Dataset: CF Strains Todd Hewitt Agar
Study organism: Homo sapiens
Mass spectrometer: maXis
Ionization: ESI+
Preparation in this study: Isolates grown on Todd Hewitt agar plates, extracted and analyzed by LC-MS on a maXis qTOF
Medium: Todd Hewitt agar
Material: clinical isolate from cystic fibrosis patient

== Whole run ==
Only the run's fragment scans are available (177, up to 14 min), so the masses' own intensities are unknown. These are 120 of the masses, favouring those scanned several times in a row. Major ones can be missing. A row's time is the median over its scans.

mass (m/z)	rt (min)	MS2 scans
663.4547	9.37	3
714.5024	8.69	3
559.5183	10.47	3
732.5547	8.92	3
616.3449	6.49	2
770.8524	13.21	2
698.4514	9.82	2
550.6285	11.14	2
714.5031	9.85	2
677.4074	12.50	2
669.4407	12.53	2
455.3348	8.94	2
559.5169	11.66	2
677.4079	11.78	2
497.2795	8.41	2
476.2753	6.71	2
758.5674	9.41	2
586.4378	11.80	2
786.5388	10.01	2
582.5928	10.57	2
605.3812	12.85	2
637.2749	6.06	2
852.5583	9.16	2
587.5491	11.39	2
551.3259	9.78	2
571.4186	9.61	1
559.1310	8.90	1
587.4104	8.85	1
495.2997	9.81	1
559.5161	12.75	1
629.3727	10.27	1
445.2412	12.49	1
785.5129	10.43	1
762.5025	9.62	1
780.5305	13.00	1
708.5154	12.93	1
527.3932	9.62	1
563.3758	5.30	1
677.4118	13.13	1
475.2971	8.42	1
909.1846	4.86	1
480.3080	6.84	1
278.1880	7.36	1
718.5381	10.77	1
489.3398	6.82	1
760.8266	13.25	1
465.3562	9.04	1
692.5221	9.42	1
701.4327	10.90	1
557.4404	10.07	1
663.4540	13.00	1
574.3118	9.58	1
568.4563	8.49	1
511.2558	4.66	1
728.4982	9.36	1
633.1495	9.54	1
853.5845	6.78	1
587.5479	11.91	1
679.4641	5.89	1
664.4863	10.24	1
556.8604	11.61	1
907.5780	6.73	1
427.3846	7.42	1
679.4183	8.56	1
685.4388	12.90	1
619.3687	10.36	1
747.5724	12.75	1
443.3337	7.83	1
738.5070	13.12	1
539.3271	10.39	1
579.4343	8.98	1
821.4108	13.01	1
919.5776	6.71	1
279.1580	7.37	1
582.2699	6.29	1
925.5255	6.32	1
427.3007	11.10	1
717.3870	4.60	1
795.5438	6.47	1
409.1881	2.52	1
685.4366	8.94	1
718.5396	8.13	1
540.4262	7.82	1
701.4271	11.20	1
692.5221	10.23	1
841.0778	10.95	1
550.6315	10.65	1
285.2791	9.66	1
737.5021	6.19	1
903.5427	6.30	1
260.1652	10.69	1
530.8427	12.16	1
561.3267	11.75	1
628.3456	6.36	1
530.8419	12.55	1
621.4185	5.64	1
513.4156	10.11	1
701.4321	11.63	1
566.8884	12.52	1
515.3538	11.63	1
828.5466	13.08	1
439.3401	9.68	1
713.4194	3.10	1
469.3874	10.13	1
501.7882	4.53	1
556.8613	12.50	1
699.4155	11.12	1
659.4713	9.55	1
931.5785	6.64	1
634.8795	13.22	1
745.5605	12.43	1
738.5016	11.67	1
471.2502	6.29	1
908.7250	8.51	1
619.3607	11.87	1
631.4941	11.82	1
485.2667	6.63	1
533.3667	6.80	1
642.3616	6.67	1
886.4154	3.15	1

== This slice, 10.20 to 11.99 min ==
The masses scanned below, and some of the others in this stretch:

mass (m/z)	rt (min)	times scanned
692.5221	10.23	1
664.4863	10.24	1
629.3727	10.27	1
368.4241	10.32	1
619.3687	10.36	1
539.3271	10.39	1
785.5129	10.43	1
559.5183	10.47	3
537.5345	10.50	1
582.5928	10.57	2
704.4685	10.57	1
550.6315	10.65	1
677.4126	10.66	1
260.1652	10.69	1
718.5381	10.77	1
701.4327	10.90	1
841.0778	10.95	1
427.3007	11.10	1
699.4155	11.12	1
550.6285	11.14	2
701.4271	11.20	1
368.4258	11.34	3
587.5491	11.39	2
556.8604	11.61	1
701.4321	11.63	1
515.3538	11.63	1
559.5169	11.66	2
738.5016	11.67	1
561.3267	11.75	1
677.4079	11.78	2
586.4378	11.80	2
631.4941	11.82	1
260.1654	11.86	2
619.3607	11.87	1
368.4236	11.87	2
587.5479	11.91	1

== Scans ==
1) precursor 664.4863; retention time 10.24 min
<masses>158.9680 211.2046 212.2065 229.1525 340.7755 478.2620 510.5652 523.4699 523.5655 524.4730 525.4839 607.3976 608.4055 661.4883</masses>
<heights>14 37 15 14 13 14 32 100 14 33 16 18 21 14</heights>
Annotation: Ion formula probably C35H71NO8P+. This scan alone may not settle the call.

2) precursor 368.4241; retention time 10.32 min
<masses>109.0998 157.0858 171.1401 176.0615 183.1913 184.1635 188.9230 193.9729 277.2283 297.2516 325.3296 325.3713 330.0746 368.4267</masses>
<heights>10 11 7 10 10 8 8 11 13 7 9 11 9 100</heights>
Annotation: Ion formula probably C25H54N+. This scan alone may not settle the call.

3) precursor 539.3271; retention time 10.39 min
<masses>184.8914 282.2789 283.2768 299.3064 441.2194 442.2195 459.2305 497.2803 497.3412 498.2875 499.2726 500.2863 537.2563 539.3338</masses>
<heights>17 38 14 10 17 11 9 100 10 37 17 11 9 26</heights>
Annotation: C31H49NaO4P+; most likely C31H49O4P as [M+Na]+. No structure assigned. This ion alone may not settle the call.

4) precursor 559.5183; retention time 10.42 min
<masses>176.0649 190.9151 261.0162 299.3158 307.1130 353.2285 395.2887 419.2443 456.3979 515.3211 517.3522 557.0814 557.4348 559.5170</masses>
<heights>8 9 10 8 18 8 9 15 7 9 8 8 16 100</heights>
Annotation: Ion formula probably C34H68N2NaO2+. This ion alone may not settle the call.

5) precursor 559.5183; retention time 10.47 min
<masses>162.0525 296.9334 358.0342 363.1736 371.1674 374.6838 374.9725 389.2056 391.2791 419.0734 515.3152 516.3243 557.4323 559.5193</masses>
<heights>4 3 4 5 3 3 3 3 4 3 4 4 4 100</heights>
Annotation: Ion formula probably C34H68N2NaO2+. This ion alone may not settle the call.

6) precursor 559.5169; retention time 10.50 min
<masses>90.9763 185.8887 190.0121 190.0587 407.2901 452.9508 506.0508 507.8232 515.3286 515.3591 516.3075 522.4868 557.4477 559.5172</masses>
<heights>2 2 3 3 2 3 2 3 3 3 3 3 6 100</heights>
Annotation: Ion formula probably C34H68N2NaO2+. This ion alone may not settle the call.

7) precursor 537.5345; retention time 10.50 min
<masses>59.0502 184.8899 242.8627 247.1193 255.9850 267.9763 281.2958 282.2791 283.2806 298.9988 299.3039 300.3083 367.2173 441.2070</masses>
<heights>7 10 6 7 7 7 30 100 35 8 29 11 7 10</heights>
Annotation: Peaks explained: 299.3039 C18H39N2O+, 282.2791 C18H36NO+, 281.2958 C18H37N2+, 59.0502 C3H7O+. C34H69N2O2+; most likely C34H68N2O2 as [M+H]+. No structure assigned.
Chance of each structure for C34H68N2O2 [M+H]+: 0.20 N-[2-(hexadecanoylamino)ethyl]hexadecanamide, CCCCCCCCCCCCCCCC(=O)NCCNC(=O)CCCCCCCCCCCCCCC; 0.03 2-hexyl-N-[2-(2-hexyldecanoylamino)ethyl]decanamide, CCCCCCCCC(CCCCCC)C(=O)NCCNC(=O)C(CCCCCC)CCCCCCCC; 0.77 none of these

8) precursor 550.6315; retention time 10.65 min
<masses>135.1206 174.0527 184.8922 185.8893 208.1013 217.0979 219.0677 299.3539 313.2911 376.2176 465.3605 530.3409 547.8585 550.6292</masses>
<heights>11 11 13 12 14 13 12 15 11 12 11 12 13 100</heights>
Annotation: Ion formula probably C38H80N+. This scan alone may not settle the call. Some main peaks are unassigned, so the spectrum may be mixed.

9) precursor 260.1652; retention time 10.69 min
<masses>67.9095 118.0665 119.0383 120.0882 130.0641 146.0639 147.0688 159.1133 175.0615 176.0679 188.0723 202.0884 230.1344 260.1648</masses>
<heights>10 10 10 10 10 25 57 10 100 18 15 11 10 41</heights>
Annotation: [M+H]+ of C16H21NO2; probably 2-heptyl-3-hydroxy-4(1H)-Quinolone, CCCCCCCc1nc2ccccc2c(O)c1O or a near isomer.

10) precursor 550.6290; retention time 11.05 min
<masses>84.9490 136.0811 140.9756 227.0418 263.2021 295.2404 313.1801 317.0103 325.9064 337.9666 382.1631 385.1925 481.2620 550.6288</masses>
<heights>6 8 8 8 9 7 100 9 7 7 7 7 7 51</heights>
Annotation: Ion formula probably C38H80N+. Some main peaks are unassigned, so the spectrum may be mixed.

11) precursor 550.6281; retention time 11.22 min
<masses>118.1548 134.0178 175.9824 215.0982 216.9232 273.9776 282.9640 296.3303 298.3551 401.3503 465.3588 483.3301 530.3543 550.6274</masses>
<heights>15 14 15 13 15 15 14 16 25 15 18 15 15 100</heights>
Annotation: Ion formula probably C38H80N+. Some main peaks are unassigned, so the spectrum may be mixed.

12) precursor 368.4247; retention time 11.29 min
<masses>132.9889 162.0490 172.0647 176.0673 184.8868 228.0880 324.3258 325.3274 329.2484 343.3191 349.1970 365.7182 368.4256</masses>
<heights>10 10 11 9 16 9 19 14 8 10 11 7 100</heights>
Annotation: Ion formula probably C25H54N+. This scan alone may not settle the call.

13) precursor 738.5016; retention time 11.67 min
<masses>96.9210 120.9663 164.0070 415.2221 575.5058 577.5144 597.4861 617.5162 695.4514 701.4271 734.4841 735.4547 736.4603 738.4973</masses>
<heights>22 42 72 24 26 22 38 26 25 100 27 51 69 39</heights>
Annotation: Ion formula C39H74NNaO8P+; adduct and structure open. This ion alone may not settle the call. Some main peaks are unassigned, so the spectrum may be mixed.

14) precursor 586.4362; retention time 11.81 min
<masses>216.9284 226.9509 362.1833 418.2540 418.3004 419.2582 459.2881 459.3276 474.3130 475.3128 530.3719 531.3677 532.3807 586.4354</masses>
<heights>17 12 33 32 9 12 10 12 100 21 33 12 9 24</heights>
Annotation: Peaks explained: 530.3719 C34H48N3O2+, 474.3130 C30H40N3O2+, 362.1833 C22H24N3O2+. Ion formula probably C38H56N3O2+.

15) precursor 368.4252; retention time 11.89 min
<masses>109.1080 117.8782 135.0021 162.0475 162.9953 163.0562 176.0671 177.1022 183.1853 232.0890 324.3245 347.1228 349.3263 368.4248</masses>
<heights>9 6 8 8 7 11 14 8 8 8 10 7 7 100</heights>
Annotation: Ion formula probably C25H54N+. This scan alone may not settle the call.

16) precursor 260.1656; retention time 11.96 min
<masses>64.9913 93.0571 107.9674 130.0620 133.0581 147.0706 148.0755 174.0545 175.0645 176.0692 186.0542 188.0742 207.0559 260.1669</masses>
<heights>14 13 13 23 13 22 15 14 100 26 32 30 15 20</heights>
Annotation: Peaks explained: 174.0545 C10H8NO2+, 148.0755 C9H10NO+. Ion formula C16H22NO2+; adduct and structure open. Some main peaks are unassigned, so the spectrum may be mixed.

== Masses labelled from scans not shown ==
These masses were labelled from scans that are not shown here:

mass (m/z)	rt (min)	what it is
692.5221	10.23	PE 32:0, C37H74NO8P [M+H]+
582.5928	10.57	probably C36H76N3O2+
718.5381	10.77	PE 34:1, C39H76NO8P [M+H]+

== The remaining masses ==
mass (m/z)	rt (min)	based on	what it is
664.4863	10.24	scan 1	tentatively C35H71NO8P+
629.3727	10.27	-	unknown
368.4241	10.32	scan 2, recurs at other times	tentatively C25H54N+ (perhaps background, or a peak's tail)
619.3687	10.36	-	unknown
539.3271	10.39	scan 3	probably C31H49O4P [M+Na]+
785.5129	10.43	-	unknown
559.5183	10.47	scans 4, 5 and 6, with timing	probably [M+Na]+ of the molecule that gives 537.5345 (C34H68N2O2)
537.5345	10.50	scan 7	probably C34H68N2O2 [M+H]+
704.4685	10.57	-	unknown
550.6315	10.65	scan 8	tentatively C38H80N+ (the spectrum may be mixed)
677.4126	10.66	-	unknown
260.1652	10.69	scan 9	likely 2-heptyl-3-hydroxy-4(1H)-Quinolone or an isomer, C16H21NO2 [M+H]+
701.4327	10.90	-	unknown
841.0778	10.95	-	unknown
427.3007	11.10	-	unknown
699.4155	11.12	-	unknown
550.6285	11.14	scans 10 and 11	tentatively C38H80N+ (the spectrum may be mixed)
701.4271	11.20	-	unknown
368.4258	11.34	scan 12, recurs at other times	tentatively C25H54N+ (perhaps background, or a peak's tail)
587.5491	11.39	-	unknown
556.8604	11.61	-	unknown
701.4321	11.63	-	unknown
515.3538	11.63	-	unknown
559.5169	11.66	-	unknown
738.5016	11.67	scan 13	probably C39H74NNaO8P+ (the spectrum may be mixed)
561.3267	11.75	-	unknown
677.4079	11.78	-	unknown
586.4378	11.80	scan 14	tentatively C38H56N3O2+
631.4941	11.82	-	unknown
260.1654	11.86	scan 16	probably C16H22NO2+ (the spectrum may be mixed)
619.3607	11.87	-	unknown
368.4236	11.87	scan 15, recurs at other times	tentatively C25H54N+ (perhaps background, or a peak's tail)
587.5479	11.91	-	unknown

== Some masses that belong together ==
- At 10.50 min, 2 masses probably come from one molecule, C34H68N2O2: 537.5345 [M+H]+ and 559.5183 [M+Na]+.